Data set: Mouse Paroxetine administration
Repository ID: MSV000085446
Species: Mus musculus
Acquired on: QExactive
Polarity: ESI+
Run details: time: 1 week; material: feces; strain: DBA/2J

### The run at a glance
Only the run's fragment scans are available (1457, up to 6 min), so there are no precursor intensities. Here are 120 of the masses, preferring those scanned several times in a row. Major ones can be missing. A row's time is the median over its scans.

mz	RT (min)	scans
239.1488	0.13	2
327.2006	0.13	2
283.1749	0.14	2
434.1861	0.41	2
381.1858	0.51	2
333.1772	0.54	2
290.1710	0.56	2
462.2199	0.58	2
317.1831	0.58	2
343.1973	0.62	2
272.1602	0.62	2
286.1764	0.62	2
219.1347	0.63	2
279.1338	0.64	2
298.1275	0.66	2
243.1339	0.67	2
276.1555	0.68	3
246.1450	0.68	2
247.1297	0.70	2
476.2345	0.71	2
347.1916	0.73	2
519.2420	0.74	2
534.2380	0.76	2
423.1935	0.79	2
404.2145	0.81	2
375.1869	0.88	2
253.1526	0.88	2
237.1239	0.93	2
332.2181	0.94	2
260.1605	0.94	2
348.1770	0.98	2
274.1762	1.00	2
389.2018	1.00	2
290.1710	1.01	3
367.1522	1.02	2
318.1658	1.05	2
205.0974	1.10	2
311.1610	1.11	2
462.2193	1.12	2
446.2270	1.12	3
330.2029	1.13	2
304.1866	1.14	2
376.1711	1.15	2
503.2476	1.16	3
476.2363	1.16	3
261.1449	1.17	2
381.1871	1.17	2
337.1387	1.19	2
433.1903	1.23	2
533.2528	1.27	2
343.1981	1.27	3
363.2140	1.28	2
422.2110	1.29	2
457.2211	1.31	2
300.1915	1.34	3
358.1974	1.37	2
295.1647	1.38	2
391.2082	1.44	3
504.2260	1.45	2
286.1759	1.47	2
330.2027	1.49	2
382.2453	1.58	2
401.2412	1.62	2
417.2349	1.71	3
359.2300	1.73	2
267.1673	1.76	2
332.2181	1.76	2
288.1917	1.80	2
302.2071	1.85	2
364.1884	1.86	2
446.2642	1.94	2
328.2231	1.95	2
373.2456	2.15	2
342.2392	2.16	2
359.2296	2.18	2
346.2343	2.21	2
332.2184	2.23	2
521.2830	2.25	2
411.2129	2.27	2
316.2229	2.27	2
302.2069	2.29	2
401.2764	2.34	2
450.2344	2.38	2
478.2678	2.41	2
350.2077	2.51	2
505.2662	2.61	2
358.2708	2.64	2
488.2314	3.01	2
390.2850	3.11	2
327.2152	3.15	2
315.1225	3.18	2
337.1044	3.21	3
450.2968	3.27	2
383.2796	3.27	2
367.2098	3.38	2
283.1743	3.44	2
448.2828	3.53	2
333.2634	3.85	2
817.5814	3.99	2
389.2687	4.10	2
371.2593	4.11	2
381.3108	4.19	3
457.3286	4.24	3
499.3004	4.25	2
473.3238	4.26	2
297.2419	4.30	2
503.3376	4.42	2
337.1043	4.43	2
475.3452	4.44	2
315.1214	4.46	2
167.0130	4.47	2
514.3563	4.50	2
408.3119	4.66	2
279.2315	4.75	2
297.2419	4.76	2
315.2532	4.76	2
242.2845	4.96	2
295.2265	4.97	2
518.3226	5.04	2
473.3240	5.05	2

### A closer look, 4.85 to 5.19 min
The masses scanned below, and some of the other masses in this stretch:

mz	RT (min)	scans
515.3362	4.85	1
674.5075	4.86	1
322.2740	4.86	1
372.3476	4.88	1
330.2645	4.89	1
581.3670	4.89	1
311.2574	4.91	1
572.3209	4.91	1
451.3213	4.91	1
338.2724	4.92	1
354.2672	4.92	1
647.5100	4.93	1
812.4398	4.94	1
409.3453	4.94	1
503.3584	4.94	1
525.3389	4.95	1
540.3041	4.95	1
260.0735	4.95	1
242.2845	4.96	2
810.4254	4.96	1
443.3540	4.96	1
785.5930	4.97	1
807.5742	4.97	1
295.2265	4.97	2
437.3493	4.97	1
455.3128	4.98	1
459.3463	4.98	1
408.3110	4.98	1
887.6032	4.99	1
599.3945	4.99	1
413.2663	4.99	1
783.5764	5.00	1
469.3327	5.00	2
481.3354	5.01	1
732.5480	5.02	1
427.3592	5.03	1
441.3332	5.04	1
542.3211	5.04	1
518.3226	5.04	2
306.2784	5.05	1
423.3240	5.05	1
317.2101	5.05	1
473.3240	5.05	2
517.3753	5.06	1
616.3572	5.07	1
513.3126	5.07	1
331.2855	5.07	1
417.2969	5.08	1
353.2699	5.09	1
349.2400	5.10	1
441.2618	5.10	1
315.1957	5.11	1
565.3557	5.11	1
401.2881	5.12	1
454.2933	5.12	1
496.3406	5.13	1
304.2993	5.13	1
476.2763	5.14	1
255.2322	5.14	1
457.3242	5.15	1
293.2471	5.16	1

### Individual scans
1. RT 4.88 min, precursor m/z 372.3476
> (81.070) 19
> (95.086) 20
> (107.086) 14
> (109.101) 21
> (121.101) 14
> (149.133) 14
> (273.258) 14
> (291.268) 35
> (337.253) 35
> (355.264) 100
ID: By mass alone: 149.133 C11H17+, 121.101 C9H13+, 109.101 C8H13+, 107.086 C8H11+, 95.086 C7H11+, 81.070 C6H9+. Formula: undetermined. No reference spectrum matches.

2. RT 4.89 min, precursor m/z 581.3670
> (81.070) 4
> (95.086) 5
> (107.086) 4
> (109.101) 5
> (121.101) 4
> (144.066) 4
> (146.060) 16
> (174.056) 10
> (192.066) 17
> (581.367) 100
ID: By mass alone: 144.066 C6H10NO3+, 121.101 C9H13+, 109.101 C8H13+, 107.086 C8H11+, 95.086 C7H11+, 81.070 C6H9+. Formula: undetermined. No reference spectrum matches.

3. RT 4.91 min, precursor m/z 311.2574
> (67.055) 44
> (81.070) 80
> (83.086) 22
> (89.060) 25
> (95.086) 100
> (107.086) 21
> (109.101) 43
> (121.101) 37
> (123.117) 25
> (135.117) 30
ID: Ion formula C19H35O3+; adduct and structure open. (p = 1.00). Likely class: Fatty Acyls.
Peak formulas, by exact mass:
- m/z 135.117 C10H15+
- m/z 123.117 C9H15+
- m/z 121.101 C9H13+
- m/z 109.101 C8H13+
- m/z 107.086 C8H11+
- m/z 95.086 C7H11+
- m/z 83.086 C6H11+
- m/z 81.070 C6H9+
- m/z 67.055 C5H7+

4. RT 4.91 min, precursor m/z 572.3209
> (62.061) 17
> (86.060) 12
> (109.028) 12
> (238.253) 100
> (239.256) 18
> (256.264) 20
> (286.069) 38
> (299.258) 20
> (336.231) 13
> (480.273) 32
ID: Formula candidates: C25H51NO11P+ 0.68. Under C25H51NO11P+: assigned ions: 480.273 C22H43NO8P+, 336.231 C16H35NO4P+, 299.258 C18H35O3+, 286.069 C8H17NO8P+, 256.264 C16H34NO+, 238.253 C16H32N+, 109.028 C6H5O2+, 86.060 C4H8NO+, 62.061 C2H8NO+. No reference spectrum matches.

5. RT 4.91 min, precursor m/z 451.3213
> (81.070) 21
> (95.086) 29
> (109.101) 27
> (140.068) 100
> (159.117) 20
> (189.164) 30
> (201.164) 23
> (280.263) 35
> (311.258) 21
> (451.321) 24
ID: Ion formula C30H43O3+; adduct and structure open. (p = 1.00).
Peak formulas, by exact mass:
- m/z 451.321 C30H43O3+ (precursor)
- m/z 311.258 C19H35O3+
- m/z 201.164 C15H21+
- m/z 189.164 C14H21+
- m/z 159.117 C12H15+
- m/z 109.101 C8H13+
- m/z 95.086 C7H11+
- m/z 81.070 C6H9+

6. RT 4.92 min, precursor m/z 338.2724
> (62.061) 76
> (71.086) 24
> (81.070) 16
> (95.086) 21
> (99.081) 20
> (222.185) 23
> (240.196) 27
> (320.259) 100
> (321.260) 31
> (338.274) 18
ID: By mass alone: 95.086 C7H11+, 81.070 C6H9+, 71.086 C5H11+, 62.061 C2H8NO+. Formula: undetermined. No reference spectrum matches.

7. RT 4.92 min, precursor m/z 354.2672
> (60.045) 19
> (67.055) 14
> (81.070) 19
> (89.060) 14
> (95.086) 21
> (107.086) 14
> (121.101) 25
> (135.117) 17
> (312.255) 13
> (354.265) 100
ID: Ion formula C20H36NO4+; adduct and structure open. (p = 1.00).
Peak formulas, by exact mass:
- m/z 354.265 C20H36NO4+ (precursor)
- m/z 312.255 C18H34NO3+ (C2H2O lost)
- m/z 135.117 C10H15+
- m/z 121.101 C9H13+
- m/z 107.086 C8H11+
- m/z 95.086 C7H11+
- m/z 81.070 C6H9+
- m/z 67.055 C5H7+
- m/z 60.045 C2H6NO+

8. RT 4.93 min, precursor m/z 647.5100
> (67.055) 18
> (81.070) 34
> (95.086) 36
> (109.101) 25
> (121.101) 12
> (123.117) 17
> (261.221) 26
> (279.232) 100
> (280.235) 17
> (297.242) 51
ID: Best ion formula, uncertain: C36H71O9+. This ion alone may not settle the call. (p = 0.80).
Peak formulas, by exact mass:
- m/z 297.242 C18H33O3+
- m/z 279.232 C18H31O2+
- m/z 261.221 C18H29O+
- m/z 123.117 C9H15+
- m/z 121.101 C9H13+
- m/z 109.101 C8H13+
- m/z 95.086 C7H11+
- m/z 81.070 C6H9+
- m/z 67.055 C5H7+

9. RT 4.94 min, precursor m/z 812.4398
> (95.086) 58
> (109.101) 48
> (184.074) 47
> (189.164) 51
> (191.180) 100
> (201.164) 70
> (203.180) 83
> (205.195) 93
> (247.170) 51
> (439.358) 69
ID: By mass alone: 109.101 C8H13+, 95.086 C7H11+. Formula: undetermined. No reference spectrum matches.

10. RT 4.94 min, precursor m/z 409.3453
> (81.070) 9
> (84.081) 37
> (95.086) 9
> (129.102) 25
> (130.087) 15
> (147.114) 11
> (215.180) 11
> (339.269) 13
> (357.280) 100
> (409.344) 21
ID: Best ion formula, uncertain: C24H45N2O3+.

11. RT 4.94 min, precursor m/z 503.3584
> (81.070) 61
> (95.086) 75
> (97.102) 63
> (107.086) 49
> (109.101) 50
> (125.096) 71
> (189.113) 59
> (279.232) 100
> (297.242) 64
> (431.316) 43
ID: By mass alone: 109.101 C8H13+, 107.086 C8H11+, 97.102 C7H13+, 95.086 C7H11+, 81.070 C6H9+. Formula: undetermined. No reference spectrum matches.

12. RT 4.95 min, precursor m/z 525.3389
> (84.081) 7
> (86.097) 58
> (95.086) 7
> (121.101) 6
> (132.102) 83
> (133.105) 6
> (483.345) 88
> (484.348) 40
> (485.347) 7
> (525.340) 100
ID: By mass alone: 121.101 C9H13+, 95.086 C7H11+, 86.097 C5H12N+, 84.081 C5H10N+. Formula: undetermined. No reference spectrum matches.

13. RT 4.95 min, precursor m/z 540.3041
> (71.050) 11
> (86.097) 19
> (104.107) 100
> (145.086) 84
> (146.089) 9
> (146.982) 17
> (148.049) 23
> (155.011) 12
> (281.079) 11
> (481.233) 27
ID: C26H48NNaO7P+; most likely C26H48NO7P as [M+Na]+. No structure assigned. (p = 0.99). Likely class: Glycerophospholipids.
Peak formulas, by exact mass:
- m/z 481.233 C23H39NaO7P+ (C3H9N lost)
- m/z 146.982 C2H5NaO4P+
- m/z 145.086 C7H13O3+
- m/z 104.107 C5H14NO+
- m/z 86.097 C5H12N+
- m/z 71.050 C4H7O+

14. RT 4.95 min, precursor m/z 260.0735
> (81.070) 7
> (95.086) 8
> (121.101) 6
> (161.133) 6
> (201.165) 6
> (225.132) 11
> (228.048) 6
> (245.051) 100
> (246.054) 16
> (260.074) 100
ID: By mass alone: 95.086 C7H11+, 81.070 C6H9+. Formula candidates: C14H14NO2S+ 0.26. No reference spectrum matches.

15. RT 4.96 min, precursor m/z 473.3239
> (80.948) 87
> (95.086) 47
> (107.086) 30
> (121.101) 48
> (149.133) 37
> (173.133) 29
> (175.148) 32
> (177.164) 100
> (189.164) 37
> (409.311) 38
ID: C29H45O5+; most likely C29H44O5 as [M+H]+. No structure assigned. (p = 0.97). Likely class: Prenol lipids.
Peak formulas, by exact mass:
- m/z 409.311 C28H41O2+ (CH2O2 + H2O lost)
- m/z 189.164 C14H21+
- m/z 177.164 C13H21+
- m/z 175.148 C13H19+
- m/z 173.133 C13H17+
- m/z 149.133 C11H17+
- m/z 121.101 C9H13+
- m/z 107.086 C8H11+
- m/z 95.086 C7H11+

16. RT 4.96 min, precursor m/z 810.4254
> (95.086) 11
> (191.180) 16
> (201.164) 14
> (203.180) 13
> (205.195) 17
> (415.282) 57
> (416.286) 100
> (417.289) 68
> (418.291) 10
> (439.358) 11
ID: Best ion formula, uncertain: C41H64NO15+. (p = 0.68).
Peak formulas, by exact mass:
- m/z 439.358 C30H47O2+
- m/z 417.289 C25H39NO4+•
- m/z 415.282 C26H39O4+
- m/z 205.195 C15H25+
- m/z 203.180 C15H23+
- m/z 201.164 C15H21+
- m/z 191.180 C14H23+
- m/z 95.086 C7H11+

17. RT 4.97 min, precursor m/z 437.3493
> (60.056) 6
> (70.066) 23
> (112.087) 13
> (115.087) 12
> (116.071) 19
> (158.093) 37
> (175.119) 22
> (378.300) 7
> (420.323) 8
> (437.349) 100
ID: C24H45N4O3+; most likely C24H44N4O3 as [M+H]+. No structure assigned. (p = 0.99). Likely class: Carboxylic acids and derivatives.
Peak formulas, by exact mass:
- m/z 437.349 C24H45N4O3+ (precursor)
- m/z 420.323 C24H42N3O3+ (NH3 lost)
- m/z 378.300 C23H40NO3+ (CH5N3 lost)
- m/z 175.119 C6H15N4O2+
- m/z 158.093 C6H12N3O2+
- m/z 116.071 C5H10NO2+
- m/z 115.087 C5H11N2O+
- m/z 112.087 C5H10N3+
- m/z 70.066 C4H8N+

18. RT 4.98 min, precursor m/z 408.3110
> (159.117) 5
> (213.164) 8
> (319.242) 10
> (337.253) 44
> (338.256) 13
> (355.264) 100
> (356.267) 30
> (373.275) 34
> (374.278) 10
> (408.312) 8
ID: Tentatively 7alpha-hydroxy-3-oxo-5beta-cholan-24-oate, CC(CCC(=O)O)C1CCC2C3C(O)CC4CC(=O)CCC4(C)C3CCC12C or a related isomer (C24H38O4, [M+NH4]+). (p = 0.68). Likely class: Steroids and steroid derivatives.
Peak formulas, by exact mass:
- m/z 408.312 C24H42NO4+ (precursor)
- m/z 373.275 C24H37O3+ (H2O + NH3 lost)
- m/z 355.264 C24H35O2+ (2 H2O + NH3 lost)
- m/z 337.253 C24H33O+
- m/z 319.242 C24H31+
- m/z 213.164 C16H21+
- m/z 159.117 C12H15+
Chance of each structure for C24H38O4 [M+NH4]+:
- 7alpha-hydroxy-3-oxo-5beta-cholan-24-oate, CC(CCC(=O)O)C1CCC2C3C(O)CC4CC(=O)CCC4(C)C3CCC12C (41%)
- 12alpha-hydroxy-3-oxo-5beta-cholan-24-oate, CC(CCC(=O)O)C1CCC2C3CCC4CC(=O)CCC4(C)C3CC(O)C12C (24%)
- 3beta-Hydroxy-11-oxo-5beta-cholan-24-oic Acid, CC(CCC(=O)O)C1CCC2C3CCC4CC(O)CCC4(C)C3C(=O)CC12C (6%)
- CC(CCC(=O)O)C1CCC2C3CC(=O)C4CC(O)CCC4(C)C3CCC12C (5%)
- not listed (24%)

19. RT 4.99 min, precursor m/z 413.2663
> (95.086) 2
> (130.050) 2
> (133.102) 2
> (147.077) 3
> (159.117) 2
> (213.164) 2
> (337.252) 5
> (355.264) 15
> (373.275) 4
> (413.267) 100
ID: Elutes with scan 18, and together they fit one molecule, C24H38O4, as [M+NH4]+ there and [M+Na]+ here. So this ion is probably C24H38NaO4+.
Peak formulas, by exact mass:
- m/z 413.267 C24H38NaO4+ (precursor)
- m/z 373.275 C24H37O3+ (HNaO lost)
- m/z 355.264 C24H35O2+
- m/z 213.164 C16H21+
- m/z 159.117 C12H15+
- m/z 133.102 C10H13+
- m/z 95.086 C7H11+

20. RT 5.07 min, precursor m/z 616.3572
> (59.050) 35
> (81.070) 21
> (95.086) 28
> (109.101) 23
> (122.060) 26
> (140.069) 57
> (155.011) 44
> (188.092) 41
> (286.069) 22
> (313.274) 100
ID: By mass alone: 109.101 C8H13+, 95.086 C7H11+, 81.070 C6H9+, 59.050 C3H7O+. Formula candidates: C29H56NNaO9P+ 0.18. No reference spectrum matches.

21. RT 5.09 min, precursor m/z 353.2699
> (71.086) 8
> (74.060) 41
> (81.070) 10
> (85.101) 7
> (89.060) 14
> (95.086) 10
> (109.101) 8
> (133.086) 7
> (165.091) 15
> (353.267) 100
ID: Ion formula C21H37O4+; adduct and structure open. A better scan would help confirm this. (p = 0.92).
Peak formulas, by exact mass:
- m/z 353.267 C21H37O4+ (precursor)
- m/z 165.091 C10H13O2+
- m/z 109.101 C8H13+
- m/z 95.086 C7H11+
- m/z 85.101 C6H13+
- m/z 81.070 C6H9+
- m/z 71.086 C5H11+

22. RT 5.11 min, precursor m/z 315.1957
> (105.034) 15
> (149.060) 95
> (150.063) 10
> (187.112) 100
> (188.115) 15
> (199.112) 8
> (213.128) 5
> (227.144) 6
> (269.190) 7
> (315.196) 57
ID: C20H26O3, [M+H]+: 1,4a-dimethyl-9-oxo-7-propan-2-yl-3,4,10,10a-tetrahydro-2H-phenanthrene-1-carboxylic acid or an isomer (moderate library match). CC(C)c1ccc2c(c1)C(=O)CC1C(C)(C(=O)O)CCCC21C.
Peak formulas, by exact mass:
- m/z 315.196 C20H27O3+ (precursor)
- m/z 269.190 C19H25O+ (CH2O2 lost)
- m/z 227.144 C16H19O+ (C4H8O2 lost)
- m/z 213.128 C15H17O+
- m/z 199.112 C14H15O+
- m/z 187.112 C13H15O+

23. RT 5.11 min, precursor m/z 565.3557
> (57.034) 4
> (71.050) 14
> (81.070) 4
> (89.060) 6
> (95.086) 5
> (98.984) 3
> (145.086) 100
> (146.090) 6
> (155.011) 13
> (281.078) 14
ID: By mass alone: 89.060 C4H9O2+, 71.050 C4H7O+. Formula: undetermined. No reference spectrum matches.

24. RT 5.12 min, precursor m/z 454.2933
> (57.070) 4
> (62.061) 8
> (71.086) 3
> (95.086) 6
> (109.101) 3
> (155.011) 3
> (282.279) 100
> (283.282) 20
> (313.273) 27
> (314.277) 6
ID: Tentative: LPE 16:0 (C21H44NO7P, [M+H]+).
Peak formulas, by exact mass:
- m/z 313.273 C19H37O3+
- m/z 282.279 C18H36NO+
- m/z 155.011 C3H8O5P+
- m/z 109.101 C8H13+
- m/z 95.086 C7H11+
- m/z 71.086 C5H11+
- m/z 62.061 C2H8NO+
- m/z 57.070 C4H9+

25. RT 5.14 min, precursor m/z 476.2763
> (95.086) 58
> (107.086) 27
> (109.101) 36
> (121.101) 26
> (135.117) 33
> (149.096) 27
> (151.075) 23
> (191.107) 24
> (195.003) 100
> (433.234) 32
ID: Elutes with scan 24, and the two masses fit one molecule, C21H44NO7P, as [M+H]+ there and [M+Na]+ here. Probably LPE 16:0, C21H44NO7P, as [M+Na]+. (p = 0.72).
Peak formulas, by exact mass:
- m/z 433.234 C19H39NaO7P+ (C2H5N lost)
- m/z 195.003 C3H9NaO6P+
- m/z 191.107 C12H15O2+
- m/z 151.075 C9H11O2+
- m/z 149.096 C10H13O+
- m/z 135.117 C10H15+
- m/z 121.101 C9H13+
- m/z 109.101 C8H13+
- m/z 107.086 C8H11+
- m/z 95.086 C7H11+

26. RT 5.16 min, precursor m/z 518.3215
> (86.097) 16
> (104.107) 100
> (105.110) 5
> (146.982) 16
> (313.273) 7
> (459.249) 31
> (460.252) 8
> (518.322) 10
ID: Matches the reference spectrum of LPC 16:0: C24H50NO7P, ion [M+Na]+. The spectrum gives chain length, not branching or attachment site. Compound class: lysophosphatidylcholine.
Peak formulas, by exact mass:
- m/z 518.322 C24H50NNaO7P+ (precursor)
- m/z 459.249 C21H41NaO7P+ (C3H9N lost)
- m/z 313.273 C19H37O3+
- m/z 146.982 C2H5NaO4P+
- m/z 104.107 C5H14NO+
- m/z 86.097 C5H12N+

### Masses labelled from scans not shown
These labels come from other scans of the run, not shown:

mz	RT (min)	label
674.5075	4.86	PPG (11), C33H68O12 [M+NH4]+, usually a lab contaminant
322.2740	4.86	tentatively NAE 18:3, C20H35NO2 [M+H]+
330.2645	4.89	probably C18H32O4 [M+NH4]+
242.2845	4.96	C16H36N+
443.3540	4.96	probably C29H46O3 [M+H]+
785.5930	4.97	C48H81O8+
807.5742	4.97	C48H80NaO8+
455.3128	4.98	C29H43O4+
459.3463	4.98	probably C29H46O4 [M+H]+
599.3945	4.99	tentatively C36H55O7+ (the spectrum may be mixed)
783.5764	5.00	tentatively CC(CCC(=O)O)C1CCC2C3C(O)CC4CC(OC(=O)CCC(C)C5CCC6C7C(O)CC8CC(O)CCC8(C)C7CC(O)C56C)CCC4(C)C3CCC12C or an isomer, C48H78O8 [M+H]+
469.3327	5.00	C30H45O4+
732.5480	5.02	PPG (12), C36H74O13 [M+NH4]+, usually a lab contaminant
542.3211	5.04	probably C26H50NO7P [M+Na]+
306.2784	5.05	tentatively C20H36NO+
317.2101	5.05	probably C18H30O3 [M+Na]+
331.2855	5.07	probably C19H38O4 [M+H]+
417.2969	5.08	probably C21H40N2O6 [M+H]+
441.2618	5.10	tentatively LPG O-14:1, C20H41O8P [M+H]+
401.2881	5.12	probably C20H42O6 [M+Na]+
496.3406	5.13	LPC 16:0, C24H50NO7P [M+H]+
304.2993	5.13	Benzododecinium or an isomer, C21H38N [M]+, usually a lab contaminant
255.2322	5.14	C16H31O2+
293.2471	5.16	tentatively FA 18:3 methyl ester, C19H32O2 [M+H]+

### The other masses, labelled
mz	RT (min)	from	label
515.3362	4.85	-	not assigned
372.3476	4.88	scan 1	not assigned
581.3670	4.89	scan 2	not assigned
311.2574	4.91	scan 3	C19H35O3+
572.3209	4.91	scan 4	not assigned
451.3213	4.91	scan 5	C30H43O3+
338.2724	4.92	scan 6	not assigned
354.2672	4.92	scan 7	C20H36NO4+
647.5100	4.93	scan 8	tentatively C36H71O9+
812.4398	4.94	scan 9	not assigned
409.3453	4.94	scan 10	tentatively C24H45N2O3+
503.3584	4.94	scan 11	not assigned
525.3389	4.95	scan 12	not assigned
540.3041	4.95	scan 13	probably C26H48NO7P [M+Na]+
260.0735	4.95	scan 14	not assigned
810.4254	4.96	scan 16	tentatively C41H64NO15+
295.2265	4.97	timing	probably [M+H]+ of the molecule that gives 317.2101 (C18H30O3)
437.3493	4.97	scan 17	probably C24H44N4O3 [M+H]+
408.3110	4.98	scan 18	tentatively 7alpha-hydroxy-3-oxo-5beta-cholan-24-oate or an isomer, C24H38O4 [M+NH4]+
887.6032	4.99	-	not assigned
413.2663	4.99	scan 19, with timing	probably [M+Na]+ of the molecule that gives 408.3110 (tentatively 7alpha-hydroxy-3-oxo-5beta-cholan-24-oate or an isomer)
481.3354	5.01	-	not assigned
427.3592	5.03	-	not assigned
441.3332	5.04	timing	probably [M+H-H2O]+ of the molecule that gives 459.3463 (C29H46O4)
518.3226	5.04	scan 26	putatively LPC 16:0, C24H50NO7P [M+Na]+
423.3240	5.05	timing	probably [M+H-2H2O]+ of the molecule that gives 459.3463 (C29H46O4)
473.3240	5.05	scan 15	probably C29H44O5 [M+H]+
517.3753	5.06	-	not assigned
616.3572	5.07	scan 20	not assigned
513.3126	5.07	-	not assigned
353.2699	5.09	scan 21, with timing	probably C21H37O4+, though it may just be [M+Na]+ of the molecule that gives 331.2855 (C19H38O4)
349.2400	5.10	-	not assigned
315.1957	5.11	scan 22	tentatively 1,4a-dimethyl-9-oxo-7-propan-2-yl-3,4,10,10a-tetrahydro-2H-phenanthrene-1-carboxylic acid or an isomer, C20H26O3 [M+H]+
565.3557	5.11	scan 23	not assigned
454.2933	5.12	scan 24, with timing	probably [M+H]+ of the molecule that gives 476.2763 (likely LPE 16:0)
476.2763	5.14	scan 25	likely LPE 16:0, C21H44NO7P [M+Na]+
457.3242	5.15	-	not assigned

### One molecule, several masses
- At 4.98 min, 3 masses probably come from one molecule, C29H46O4: 459.3463 [M+H]+, 441.3332 [M+H-H2O]+ and 423.3240 [M+H-2H2O]+.
- At 4.98 min, 2 masses probably come from one molecule, tentatively 7alpha-hydroxy-3-oxo-5beta-cholan-24-oate or an isomer (C24H38O4): 408.3110 [M+NH4]+ and 413.2663 [M+Na]+.
- At 5.05 min, 2 masses probably come from one molecule, C18H30O3: 317.2101 [M+Na]+ and 295.2265 [M+H]+.
- At 5.14 min, 2 masses probably come from one molecule, likely LPE 16:0 (C21H44NO7P): 476.2763 [M+Na]+ and 454.2933 [M+H]+.